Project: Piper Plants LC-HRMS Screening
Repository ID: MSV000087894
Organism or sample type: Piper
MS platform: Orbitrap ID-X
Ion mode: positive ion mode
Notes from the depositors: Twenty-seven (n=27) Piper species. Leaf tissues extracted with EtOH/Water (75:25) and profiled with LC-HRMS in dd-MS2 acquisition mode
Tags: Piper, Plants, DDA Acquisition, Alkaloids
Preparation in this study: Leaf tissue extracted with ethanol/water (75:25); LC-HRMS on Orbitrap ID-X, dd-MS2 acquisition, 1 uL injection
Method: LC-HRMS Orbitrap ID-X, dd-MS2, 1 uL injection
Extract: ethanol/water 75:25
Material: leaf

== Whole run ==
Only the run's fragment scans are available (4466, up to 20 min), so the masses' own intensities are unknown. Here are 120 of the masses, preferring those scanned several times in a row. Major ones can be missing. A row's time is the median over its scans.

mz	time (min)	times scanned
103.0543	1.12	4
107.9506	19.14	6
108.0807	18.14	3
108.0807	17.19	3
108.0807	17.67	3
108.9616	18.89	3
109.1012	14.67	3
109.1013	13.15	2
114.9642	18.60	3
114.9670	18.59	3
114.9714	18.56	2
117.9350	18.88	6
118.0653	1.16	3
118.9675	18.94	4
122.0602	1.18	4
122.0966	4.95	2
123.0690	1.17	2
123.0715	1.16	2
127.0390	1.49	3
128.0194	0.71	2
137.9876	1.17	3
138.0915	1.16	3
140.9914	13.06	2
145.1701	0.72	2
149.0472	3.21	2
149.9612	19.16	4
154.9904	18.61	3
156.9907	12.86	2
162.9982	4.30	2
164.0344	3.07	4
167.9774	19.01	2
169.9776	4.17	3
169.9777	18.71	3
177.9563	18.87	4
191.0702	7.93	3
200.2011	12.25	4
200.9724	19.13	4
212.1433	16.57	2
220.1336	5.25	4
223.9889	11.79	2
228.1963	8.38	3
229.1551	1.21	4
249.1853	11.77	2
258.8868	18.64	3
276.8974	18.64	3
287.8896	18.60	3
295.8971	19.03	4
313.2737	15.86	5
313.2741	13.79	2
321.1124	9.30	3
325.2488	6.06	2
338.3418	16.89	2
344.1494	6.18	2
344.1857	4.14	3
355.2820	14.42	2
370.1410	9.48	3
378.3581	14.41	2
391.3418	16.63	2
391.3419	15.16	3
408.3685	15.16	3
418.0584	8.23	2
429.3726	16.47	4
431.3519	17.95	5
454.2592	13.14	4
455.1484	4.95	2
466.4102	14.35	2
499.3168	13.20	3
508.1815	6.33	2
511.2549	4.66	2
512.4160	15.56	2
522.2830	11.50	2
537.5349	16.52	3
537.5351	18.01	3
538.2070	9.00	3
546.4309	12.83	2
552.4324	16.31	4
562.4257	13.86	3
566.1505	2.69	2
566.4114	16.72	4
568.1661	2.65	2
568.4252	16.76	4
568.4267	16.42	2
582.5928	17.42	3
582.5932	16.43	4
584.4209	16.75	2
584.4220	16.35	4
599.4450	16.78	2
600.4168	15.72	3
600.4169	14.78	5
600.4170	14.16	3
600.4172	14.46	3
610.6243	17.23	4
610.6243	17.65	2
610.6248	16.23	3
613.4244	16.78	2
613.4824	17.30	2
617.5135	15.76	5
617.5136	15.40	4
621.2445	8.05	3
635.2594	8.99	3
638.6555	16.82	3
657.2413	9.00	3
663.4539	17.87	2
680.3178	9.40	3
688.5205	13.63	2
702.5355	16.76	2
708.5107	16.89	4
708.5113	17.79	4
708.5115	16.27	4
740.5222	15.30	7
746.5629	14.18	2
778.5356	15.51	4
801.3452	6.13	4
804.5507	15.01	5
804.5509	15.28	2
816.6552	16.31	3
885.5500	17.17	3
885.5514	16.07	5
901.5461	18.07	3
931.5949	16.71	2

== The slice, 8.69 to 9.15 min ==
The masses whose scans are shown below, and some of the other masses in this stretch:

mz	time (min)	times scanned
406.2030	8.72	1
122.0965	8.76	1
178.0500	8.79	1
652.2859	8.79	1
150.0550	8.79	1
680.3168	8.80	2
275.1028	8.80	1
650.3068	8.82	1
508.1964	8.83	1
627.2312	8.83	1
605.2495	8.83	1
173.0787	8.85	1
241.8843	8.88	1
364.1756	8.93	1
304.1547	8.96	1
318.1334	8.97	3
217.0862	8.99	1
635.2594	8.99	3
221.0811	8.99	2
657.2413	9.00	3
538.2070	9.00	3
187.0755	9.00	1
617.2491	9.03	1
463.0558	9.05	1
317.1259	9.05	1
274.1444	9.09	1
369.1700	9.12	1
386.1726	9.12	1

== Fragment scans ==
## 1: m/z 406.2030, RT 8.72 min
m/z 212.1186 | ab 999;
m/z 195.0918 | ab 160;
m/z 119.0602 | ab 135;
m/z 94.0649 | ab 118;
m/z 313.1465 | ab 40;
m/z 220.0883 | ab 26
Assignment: The ion is C26H24N5+. Estimated probability 0.98. Likely class: Benzene and substituted derivatives.
Fragment ions:
  212.1186 C13H14N3+
  195.0918 C13H11N2+
  119.0602 C7H7N2+
  94.0649 C6H8N+

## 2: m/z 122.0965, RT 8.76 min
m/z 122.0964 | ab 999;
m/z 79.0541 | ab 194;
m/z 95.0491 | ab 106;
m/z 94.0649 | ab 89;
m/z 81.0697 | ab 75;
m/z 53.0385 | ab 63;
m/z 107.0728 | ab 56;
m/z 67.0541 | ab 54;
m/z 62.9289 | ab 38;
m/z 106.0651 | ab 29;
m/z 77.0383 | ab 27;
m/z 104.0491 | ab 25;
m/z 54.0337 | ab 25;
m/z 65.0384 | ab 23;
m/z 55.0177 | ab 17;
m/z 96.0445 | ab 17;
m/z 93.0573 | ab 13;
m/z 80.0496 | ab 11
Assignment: The ion is C8H12N+. Estimated probability 1.00. Likely class: Pyridines and derivatives.
Fragment ions:
  122.0964 precursor
  107.0728 C7H9N+•
  106.0651 C7H8N+ (CH4 lost)
  94.0649 C6H8N+ (C2H4 lost)
  81.0697 C6H9+ (C2H3N lost)
  80.0496 C5H6N+ (C3H6 lost)
  79.0541 C6H7+ (C2H5N lost)
  77.0383 C6H5+ (C2H7N lost)
  67.0541 C5H7+ (C3H5N lost)
  65.0384 C5H5+ (C3H7N lost)
  54.0337 C3H4N+ (C5H8 lost)
  53.0385 C4H5+ (C4H7N lost)

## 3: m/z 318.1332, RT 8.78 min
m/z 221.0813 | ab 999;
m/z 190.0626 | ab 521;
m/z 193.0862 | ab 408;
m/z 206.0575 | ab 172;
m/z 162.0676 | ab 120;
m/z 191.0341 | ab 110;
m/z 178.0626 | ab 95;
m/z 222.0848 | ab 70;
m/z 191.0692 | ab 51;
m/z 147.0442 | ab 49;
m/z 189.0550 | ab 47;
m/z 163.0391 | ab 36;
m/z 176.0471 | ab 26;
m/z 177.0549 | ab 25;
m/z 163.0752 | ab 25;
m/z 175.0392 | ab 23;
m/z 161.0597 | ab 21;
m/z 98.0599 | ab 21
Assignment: [M+H]+ of Piperlongumine (C17H19NO5); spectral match. C(=O)(C=Cc1cc(OC)c(OC)c(OC)c1)N1CCC=CC1=O. (Cinnamic acids and derivatives).
Fragment ions:
  221.0813 C12H13O4+ (C5H7NO lost)
  206.0575 C11H10O4+•
  193.0862 C11H13O3+
  191.0692 C11H11O3+
  191.0341 C10H7O4+
  190.0626 C11H10O3+•
  189.0550 C11H9O3+
  177.0549 C10H9O3+ feruloyl acylium
  175.0392 C10H7O3+
  163.0752 C10H11O2+
  163.0391 C9H7O3+ caffeoyl acylium
  162.0676 C10H10O2+•
  161.0597 C10H9O2+
  147.0442 C9H7O2+ coumaroyl acylium
  98.0599 C5H8NO+

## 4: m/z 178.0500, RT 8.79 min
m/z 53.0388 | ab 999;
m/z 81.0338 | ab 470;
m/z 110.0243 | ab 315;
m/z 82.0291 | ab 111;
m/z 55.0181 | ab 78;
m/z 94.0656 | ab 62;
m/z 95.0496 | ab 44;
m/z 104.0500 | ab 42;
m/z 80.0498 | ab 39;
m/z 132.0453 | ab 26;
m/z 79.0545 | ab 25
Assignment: The ion is C9H8NO3+. Estimated probability 1.00.
Fragment ions:
  110.0243 C5H4NO2+ (C4H4O lost)
  104.0500 C7H6N+ (C2H2O3 lost)
  95.0496 C6H7O+ (C3HNO2 lost)
  94.0656 C6H8N+ (C3O3 lost)
  82.0291 C4H4NO+ (C5H4O2 lost)
  81.0338 C5H5O+ (C4H3NO2 lost)
  55.0181 C3H3O+
  53.0388 C4H5+

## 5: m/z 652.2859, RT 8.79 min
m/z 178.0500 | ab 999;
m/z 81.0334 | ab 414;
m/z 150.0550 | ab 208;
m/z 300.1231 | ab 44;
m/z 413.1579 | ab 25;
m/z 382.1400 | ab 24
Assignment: [2M+NH4]+ of C17H19NO5, probably Piperlongumine, COc1cc(C=CC(=O)N2CCC=CC2=O)cc(OC)c1OC. Estimated probability 0.75. Likely class: Cinnamic acids and derivatives. Another ion of the same compound would help confirm this.
Fragment ions:
  300.1231 C17H18NO4+
  178.0500 C9H8NO3+
  150.0550 C8H8NO2+
  81.0334 C5H5O+

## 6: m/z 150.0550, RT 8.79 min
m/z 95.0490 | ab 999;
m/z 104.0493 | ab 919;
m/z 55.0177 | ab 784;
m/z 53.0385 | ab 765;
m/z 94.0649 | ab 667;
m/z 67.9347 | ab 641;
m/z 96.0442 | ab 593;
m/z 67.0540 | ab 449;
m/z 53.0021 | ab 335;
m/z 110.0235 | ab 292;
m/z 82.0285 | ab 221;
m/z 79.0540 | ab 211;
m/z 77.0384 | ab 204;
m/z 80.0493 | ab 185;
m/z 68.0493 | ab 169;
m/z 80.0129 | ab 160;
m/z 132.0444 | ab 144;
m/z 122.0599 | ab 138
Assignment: The ion is C8H8NO2+. Estimated probability 0.98.
Fragment ions:
  132.0444 C8H6NO+ (H2O lost)
  122.0599 C7H8NO+ (CO lost)
  110.0235 C5H4NO2+ (C3H4 lost)
  104.0493 C7H6N+ (CH2O2 lost)
  96.0442 C5H6NO+ (C3H2O lost)
  95.0490 C6H7O+ (C2HNO lost)
  94.0649 C6H8N+ (C2O2 lost)
  82.0285 C4H4NO+ (C4H4O lost)
  80.0493 C5H6N+ (C3H2O2 lost)
  80.0129 C4H2NO+ (C4H6O lost)
  79.0540 C6H7+ (C2HNO2 lost)
  77.0384 C6H5+ (C2H3NO2 lost)
  68.0493 C4H6N+ (C4H2O2 lost)
  67.0540 C5H7+ (C3HNO2 lost)
  55.0177 C3H3O+ (C5H5NO lost)
  53.0385 C4H5+ (C4H3NO2 lost)
  53.0021 C3HO+ (C5H7NO lost)

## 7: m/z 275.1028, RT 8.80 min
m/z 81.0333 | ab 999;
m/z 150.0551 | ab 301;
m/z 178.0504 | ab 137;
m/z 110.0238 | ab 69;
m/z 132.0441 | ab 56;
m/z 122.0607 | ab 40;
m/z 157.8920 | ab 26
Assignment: C14H15N2O4+; most likely C14H14N2O4 as [M+H]+. No structure assigned. Estimated probability 0.90.
Fragment ions:
  178.0504 C9H8NO3+ (C5H7NO lost)
  150.0551 C8H8NO2+
  132.0441 C8H6NO+
  110.0238 C5H4NO2+
  81.0333 C5H5O+

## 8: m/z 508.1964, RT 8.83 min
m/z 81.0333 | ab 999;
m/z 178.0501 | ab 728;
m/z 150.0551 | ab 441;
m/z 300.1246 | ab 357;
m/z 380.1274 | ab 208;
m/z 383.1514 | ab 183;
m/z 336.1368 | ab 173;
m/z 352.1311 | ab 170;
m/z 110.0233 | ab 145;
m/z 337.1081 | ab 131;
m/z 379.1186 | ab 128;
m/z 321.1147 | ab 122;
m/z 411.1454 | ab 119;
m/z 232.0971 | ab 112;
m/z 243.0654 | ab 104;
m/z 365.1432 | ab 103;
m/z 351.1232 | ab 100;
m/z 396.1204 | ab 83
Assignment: By mass alone: 110.0233 C5H4NO2+, 81.0333 C5H5O+.

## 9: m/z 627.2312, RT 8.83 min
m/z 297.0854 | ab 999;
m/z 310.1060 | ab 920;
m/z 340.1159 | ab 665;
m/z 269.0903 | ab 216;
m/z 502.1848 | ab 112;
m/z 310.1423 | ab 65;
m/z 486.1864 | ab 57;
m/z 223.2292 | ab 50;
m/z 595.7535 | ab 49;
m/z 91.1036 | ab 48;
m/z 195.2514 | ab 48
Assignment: C33H36N2NaO9+; most likely C33H36N2O9 as [M+Na]+. No structure assigned. Estimated probability 0.97.
Fragment ions:
  486.1864 C27H29NNaO6+
  340.1159 C17H19NNaO5+
  310.1423 C19H20NO3+
  310.1060 C18H16NO4+
  269.0903 C13H14N2NaO3+
Possible structures for C33H36N2O9 [M+Na]+ (probability):
  COc1ccc(C2C(C(=O)N3CCC=CC3=O)C(c3cc(OC)c(OC)c(OC)c3)C2C(=O)N2CCC=CC2=O)cc1OC (25%)
  COc1ccc(C2C(C(=O)N3CCC=CC3=O)C(C(=O)N3CCC=CC3=O)C2c2cc(OC)c(OC)c(OC)c2)cc1OC (14%)
  something else (61%)

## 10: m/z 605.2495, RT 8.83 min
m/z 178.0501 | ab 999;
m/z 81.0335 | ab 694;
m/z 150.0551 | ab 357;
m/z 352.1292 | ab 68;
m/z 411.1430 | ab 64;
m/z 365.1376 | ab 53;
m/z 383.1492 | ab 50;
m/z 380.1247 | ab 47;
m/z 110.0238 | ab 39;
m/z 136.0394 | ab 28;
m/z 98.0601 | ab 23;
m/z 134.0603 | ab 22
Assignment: Elutes with scan 9, and the two masses fit one molecule, C33H36N2O9, as [M+Na]+ there and [M+H]+ here. [M+H]+ of C33H36N2O9; a weak lead is COc1ccc(C2C(C(=O)N3CCC=CC3=O)C(C(=O)N3CCC=CC3=O)C2c2cc(OC)c(OC)c(OC)c2)cc1OC or something close to it. Estimated probability 0.51.
Fragment ions:
  411.1430 C23H23O7+
  383.1492 C22H23O6+
  365.1376 C22H21O5+
  178.0501 C9H8NO3+
  150.0551 C8H8NO2+
  81.0335 C5H5O+
Possible structures for C33H36N2O9 [M+H]+ (probability):
  COc1ccc(C2C(C(=O)N3CCC=CC3=O)C(C(=O)N3CCC=CC3=O)C2c2cc(OC)c(OC)c(OC)c2)cc1OC (18%)
  COc1ccc(C2C(C(=O)N3CCC=CC3=O)C(c3cc(OC)c(OC)c(OC)c3)C2C(=O)N2CCC=CC2=O)cc1OC (8%)
  something else (74%)

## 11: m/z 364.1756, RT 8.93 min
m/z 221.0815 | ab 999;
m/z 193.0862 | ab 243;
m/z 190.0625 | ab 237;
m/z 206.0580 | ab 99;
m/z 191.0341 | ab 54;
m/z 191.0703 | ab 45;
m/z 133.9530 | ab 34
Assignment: The ion is C19H26NO6+. Estimated probability 0.99.
Fragment ions:
  221.0815 C12H13O4+
  193.0862 C11H13O3+
  191.0703 C11H11O3+
  191.0341 C10H7O4+
  190.0625 C11H10O3+•

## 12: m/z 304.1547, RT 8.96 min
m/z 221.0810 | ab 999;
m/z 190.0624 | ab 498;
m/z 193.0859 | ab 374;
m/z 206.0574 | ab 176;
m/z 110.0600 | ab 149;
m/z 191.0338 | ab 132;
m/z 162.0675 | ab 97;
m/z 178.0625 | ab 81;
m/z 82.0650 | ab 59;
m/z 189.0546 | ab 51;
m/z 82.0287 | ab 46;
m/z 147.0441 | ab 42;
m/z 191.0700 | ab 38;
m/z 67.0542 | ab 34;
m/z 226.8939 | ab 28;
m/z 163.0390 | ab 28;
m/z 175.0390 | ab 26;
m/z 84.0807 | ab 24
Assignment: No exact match. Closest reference: Cinoctramide, COc1cc(C=CC(=O)N2CCCCCCC2)cc(OC)c1OC ([M+H]+ 334.2013), shifted by -30.0470 (-C2H6). 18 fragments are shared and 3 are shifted. So [M+H]+ of C17H21NO4. The scaffold is a hypothesis.
Fragment ions:
  221.0810 C12H13O4+ (C5H9N lost)
  206.0574 C11H10O4+•
  193.0859 C11H13O3+
  191.0700 C11H11O3+
  191.0338 C10H7O4+
  190.0624 C11H10O3+•
  189.0546 C11H9O3+
  175.0390 C10H7O3+
  163.0390 C9H7O3+
  147.0441 C9H7O2+
  110.0600 C6H8NO+
  84.0807 C5H10N+
  82.0650 C5H8N+

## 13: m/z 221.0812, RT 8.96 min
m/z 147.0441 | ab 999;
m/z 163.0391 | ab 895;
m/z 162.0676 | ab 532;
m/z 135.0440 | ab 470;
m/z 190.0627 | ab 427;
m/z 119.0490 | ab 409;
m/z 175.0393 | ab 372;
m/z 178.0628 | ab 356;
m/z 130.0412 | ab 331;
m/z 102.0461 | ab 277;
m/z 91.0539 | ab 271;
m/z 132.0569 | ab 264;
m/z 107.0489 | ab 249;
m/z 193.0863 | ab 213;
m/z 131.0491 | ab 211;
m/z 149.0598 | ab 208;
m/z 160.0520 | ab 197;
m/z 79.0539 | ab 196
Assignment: The ion is C12H13O4+. Estimated probability 1.00. Likely class: Cinnamic acids and derivatives. Possibly formed in the source.
Fragment ions:
  193.0863 C11H13O3+ (CO lost)
  190.0627 C11H10O3+•
  178.0628 C10H10O3+•
  175.0393 C10H7O3+ (C2H6O lost)
  163.0391 C9H7O3+ (C3H6O lost)
  162.0676 C10H10O2+•
  160.0520 C10H8O2+•
  149.0598 C9H9O2+ (C3H4O2 lost)
  147.0441 C9H7O2+ (C3H6O2 lost)
  135.0440 C8H7O2+ (C4H6O2 lost)
  132.0569 C9H8O+•
  131.0491 C9H7O+ (C3H6O3 lost)
  130.0412 C9H6O+•
  119.0490 C8H7O+
  107.0489 C7H7O+
  102.0461 C8H6+•
  91.0539 C7H7+
  79.0539 C6H7+

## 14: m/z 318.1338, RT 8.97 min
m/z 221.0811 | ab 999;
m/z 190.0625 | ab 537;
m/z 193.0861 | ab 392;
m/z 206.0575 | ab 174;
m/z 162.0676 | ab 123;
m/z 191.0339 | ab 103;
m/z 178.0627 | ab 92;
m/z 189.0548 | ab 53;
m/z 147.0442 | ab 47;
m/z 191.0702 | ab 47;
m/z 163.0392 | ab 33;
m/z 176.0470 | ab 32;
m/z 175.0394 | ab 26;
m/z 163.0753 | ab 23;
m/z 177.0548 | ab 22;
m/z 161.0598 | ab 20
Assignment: Level 2: Piperlongumine | C17H19NO5 | [M+H]+ | COc1cc(C=CC(=O)N2CCC=CC2=O)cc(OC)c1OC.
Fragment ions:
  221.0811 C12H13O4+ (C5H7NO lost)
  206.0575 C11H10O4+•
  193.0861 C11H13O3+
  191.0702 C11H11O3+
  191.0339 C10H7O4+
  190.0625 C11H10O3+•
  189.0548 C11H9O3+
  177.0548 C10H9O3+ feruloyl acylium
  175.0394 C10H7O3+
  163.0753 C10H11O2+
  163.0392 C9H7O3+ caffeoyl acylium
  162.0676 C10H10O2+•
  161.0598 C10H9O2+
  147.0442 C9H7O2+ coumaroyl acylium

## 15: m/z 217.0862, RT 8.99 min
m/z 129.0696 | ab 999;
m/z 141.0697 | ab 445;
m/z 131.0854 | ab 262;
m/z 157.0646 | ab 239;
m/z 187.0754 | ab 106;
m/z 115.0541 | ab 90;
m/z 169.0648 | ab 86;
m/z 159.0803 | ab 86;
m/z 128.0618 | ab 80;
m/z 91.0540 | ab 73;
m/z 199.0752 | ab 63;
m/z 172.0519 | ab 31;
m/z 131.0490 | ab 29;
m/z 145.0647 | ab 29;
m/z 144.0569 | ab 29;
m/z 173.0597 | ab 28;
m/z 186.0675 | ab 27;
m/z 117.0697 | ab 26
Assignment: The ion is C13H13O3+. Estimated probability 1.00.
Fragment ions:
  199.0752 C13H11O2+ (H2O lost)
  187.0754 C12H11O2+ (CH2O lost)
  169.0648 C12H9O+ (CH4O2 lost)
  159.0803 C11H11O+ (C2H2O2 lost)
  157.0646 C11H9O+ (C2H4O2 lost)
  141.0697 C11H9+ (C2H4O3 lost)
  131.0854 C10H11+ (C3H2O3 lost)
  129.0696 C10H9+ (C3H4O3 lost)
  115.0541 C9H7+
  91.0540 C7H7+

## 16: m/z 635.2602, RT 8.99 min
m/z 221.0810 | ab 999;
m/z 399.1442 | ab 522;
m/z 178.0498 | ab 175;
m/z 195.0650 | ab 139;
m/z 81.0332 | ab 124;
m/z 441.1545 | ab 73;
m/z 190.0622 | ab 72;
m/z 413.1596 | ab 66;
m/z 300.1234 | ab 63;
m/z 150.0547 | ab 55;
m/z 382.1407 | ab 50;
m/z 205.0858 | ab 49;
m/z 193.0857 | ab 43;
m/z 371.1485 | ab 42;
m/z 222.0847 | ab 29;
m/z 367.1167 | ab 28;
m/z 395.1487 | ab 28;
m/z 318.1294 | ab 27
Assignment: Ion formula probably C34H39N2O10+. Estimated probability 0.74.
Fragment ions:
  441.1545 C24H25O8+
  413.1596 C23H25O7+
  399.1442 C22H23O7+
  371.1485 C21H23O6+
  300.1234 C17H18NO4+
  221.0810 C12H13O4+
  205.0858 C12H13O3+
  195.0650 C10H11O4+
  193.0857 C11H13O3+
  178.0498 C9H8NO3+
  150.0547 C8H8NO2+
  81.0332 C5H5O+
Possible structures for C34H38N2O10 [M+H]+ (probability):
  Piplartine-dimer A, COc1cc(C2C(C(=O)N3CCC=CC3=O)C(c3cc(OC)c(OC)c(OC)c3)C2C(=O)N2CCC=CC2=O)cc(OC)c1OC (14%)
  something else (86%)

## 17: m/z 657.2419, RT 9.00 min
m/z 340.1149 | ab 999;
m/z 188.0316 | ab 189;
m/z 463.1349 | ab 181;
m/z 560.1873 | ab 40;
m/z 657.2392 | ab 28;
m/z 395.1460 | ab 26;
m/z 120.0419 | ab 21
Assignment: Ion formula probably C34H38N2NaO10+. Estimated probability 0.77.
Fragment ions:
  657.2392 precursor
  560.1873 C29H31NNaO9+ (C5H7NO lost)
  340.1149 C17H19NNaO5+
  188.0316 C8H7NNaO3+

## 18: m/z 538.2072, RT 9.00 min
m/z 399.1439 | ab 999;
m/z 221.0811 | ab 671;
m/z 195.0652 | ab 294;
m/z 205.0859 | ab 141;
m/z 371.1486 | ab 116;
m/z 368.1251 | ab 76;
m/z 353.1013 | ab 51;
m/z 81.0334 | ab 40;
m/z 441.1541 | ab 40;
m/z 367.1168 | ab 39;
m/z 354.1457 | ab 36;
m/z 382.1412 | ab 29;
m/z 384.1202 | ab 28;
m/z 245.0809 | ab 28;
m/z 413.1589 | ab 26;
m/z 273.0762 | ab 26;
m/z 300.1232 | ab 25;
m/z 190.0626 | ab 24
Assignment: The ion is C29H32NO9+. Estimated probability 0.90.
Fragment ions:
  399.1439 C22H23O7+
  371.1486 C21H23O6+
  353.1013 C20H17O6+
  221.0811 C12H13O4+
  205.0859 C12H13O3+
  195.0652 C10H11O4+
  81.0334 C5H5O+

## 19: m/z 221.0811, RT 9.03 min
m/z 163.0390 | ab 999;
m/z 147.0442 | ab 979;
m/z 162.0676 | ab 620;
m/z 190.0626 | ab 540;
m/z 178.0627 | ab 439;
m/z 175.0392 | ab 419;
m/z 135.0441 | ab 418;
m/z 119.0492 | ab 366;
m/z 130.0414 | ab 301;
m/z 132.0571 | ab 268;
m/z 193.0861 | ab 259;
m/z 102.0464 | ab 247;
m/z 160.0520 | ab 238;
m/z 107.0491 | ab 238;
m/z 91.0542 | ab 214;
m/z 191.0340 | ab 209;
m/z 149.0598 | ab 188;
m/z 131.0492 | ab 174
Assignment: The ion is C12H13O4+. Estimated probability 1.00. Likely class: Cinnamic acids and derivatives. Possibly formed in the source.
Fragment ions:
  193.0861 C11H13O3+ (CO lost)
  191.0340 C10H7O4+ (C2H6 lost)
  190.0626 C11H10O3+•
  178.0627 C10H10O3+•
  175.0392 C10H7O3+ (C2H6O lost)
  163.0390 C9H7O3+ (C3H6O lost)
  162.0676 C10H10O2+•
  160.0520 C10H8O2+•
  149.0598 C9H9O2+ (C3H4O2 lost)
  147.0442 C9H7O2+ (C3H6O2 lost)
  135.0441 C8H7O2+ (C4H6O2 lost)
  132.0571 C9H8O+•
  131.0492 C9H7O+ (C3H6O3 lost)
  130.0414 C9H6O+•
  119.0492 C8H7O+
  107.0491 C7H7O+
  102.0464 C8H6+•
  91.0542 C7H7+

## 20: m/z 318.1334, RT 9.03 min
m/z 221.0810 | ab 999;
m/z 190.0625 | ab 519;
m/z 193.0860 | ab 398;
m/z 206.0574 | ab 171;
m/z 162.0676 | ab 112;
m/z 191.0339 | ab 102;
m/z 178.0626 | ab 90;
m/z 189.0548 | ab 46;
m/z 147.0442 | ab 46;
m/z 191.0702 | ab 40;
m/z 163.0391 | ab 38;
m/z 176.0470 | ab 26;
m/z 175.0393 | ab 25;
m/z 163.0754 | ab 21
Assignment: [M+H]+ of Piperlongumine (C17H19NO5); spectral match. COc1cc(C=CC(=O)N2CCC=CC2=O)cc(OC)c1OC.
Fragment ions:
  221.0810 C12H13O4+ (C5H7NO lost)
  206.0574 C11H10O4+•
  193.0860 C11H13O3+
  191.0702 C11H11O3+
  191.0339 C10H7O4+
  190.0625 C11H10O3+•
  189.0548 C11H9O3+
  175.0393 C10H7O3+
  163.0754 C10H11O2+
  163.0391 C9H7O3+ caffeoyl acylium
  162.0676 C10H10O2+•
  147.0442 C9H7O2+ coumaroyl acylium

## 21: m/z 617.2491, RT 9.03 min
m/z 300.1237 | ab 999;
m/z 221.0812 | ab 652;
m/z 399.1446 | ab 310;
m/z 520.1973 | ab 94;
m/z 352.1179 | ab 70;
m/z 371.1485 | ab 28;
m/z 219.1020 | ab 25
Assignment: Ion formula probably C34H37N2O9+. Estimated probability 0.50.
Fragment ions:
  520.1973 C29H30NO8+ (C5H7NO lost)
  399.1446 C22H23O7+
  352.1179 C20H18NO5+
  300.1237 C17H18NO4+
  221.0812 C12H13O4+

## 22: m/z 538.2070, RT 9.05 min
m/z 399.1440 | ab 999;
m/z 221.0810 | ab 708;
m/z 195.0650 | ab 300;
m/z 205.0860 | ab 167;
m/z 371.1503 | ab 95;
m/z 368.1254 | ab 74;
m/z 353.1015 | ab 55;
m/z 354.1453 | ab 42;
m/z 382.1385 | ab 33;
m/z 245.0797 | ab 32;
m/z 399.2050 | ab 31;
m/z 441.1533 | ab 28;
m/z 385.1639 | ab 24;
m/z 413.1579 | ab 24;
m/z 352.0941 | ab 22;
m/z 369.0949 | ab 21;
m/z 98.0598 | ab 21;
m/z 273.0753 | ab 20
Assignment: The ion is C29H32NO9+. Estimated probability 0.90.
Fragment ions:
  399.1440 C22H23O7+
  353.1015 C20H17O6+
  221.0810 C12H13O4+
  205.0860 C12H13O3+
  195.0650 C10H11O4+

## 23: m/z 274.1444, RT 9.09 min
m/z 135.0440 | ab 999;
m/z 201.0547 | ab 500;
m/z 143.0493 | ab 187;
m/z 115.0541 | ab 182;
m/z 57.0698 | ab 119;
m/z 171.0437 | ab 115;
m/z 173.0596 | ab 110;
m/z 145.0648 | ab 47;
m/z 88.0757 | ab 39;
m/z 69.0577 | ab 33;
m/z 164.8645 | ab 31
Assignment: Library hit: Piperlonguminine; C16H19NO3; [M+H]+; CC(C)CNC(=O)C=CC=Cc1ccc2c(c1)OCO2.
Fragment ions:
  201.0547 C12H9O3+ (C4H11N lost)
  173.0596 C11H9O2+
  171.0437 C11H7O2+
  145.0648 C10H9O+
  143.0493 C10H7O+
  135.0440 C8H7O2+
  115.0541 C9H7+
  57.0698 C4H9+

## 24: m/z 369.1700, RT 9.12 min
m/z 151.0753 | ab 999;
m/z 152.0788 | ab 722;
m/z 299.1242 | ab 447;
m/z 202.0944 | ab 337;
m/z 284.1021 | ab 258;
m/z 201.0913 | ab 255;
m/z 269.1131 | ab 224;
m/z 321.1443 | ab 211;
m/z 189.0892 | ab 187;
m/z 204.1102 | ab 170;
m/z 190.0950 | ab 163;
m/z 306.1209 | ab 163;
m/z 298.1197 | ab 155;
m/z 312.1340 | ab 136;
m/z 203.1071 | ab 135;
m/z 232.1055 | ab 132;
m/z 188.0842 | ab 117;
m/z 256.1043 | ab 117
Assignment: [M+H-H2O]+ of C22H26O6; a weak lead is eudesmin, COc1ccc(C2OCC3C(c4ccc(OC)c(OC)c4)OCC23)cc1OC or something close to it. Much of the strong signal is not assigned to this ion.

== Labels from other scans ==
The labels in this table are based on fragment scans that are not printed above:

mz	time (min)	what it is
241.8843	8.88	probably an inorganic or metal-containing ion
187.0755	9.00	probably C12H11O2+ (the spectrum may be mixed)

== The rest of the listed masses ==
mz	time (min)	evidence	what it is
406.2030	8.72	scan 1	C26H24N5+
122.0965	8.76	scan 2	C8H12N+
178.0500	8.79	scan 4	C9H8NO3+
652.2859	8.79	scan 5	likely Piperlongumine, C17H19NO5 [2M+NH4]+
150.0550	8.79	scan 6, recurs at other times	C8H8NO2+ (perhaps background, or a peak's tail)
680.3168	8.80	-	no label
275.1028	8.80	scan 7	probably C14H14N2O4 [M+H]+
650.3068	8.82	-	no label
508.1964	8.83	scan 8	no label
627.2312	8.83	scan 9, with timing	probably [M+Na]+ of the molecule that gives 605.2495 (C33H36N2O9)
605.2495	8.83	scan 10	tentatively COc1ccc(C2C(C(=O)N3CCC=CC3=O)C(C(=O)N3CCC=CC3=O)C2c2cc(OC)c(OC)c(OC)c2)cc1OC or an isomer, C33H36N2O9 [M+H]+
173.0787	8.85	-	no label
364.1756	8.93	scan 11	C19H26NO6+
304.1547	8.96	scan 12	probably C17H21NO4 [M+H]+
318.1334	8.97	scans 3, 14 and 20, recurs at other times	putatively Piperlongumine, C17H19NO5 [M+H]+ (perhaps background, or a peak's tail)
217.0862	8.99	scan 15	C13H13O3+
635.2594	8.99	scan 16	tentatively C34H39N2O10+
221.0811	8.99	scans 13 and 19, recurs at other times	C12H13O4+ (perhaps background, or a peak's tail)
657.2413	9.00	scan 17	tentatively C34H38N2NaO10+
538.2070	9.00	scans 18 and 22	C29H32NO9+
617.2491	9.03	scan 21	tentatively C34H37N2O9+
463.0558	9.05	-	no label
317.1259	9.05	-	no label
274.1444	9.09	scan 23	putatively Piperlonguminine, C16H19NO3 [M+H]+
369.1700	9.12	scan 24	tentatively eudesmin or an isomer, C22H26O6 [M+H-H2O]+ (the spectrum may be mixed)
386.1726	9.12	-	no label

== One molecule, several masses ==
- At 8.83 min, 2 masses probably come from one molecule, tentatively COc1ccc(C2C(C(=O)N3CCC=CC3=O)C(C(=O)N3CCC=CC3=O)C2c2cc(OC)c(OC)c(OC)c2)cc1OC or an isomer (C33H36N2O9): 605.2495 [M+H]+ and 627.2312 [M+Na]+.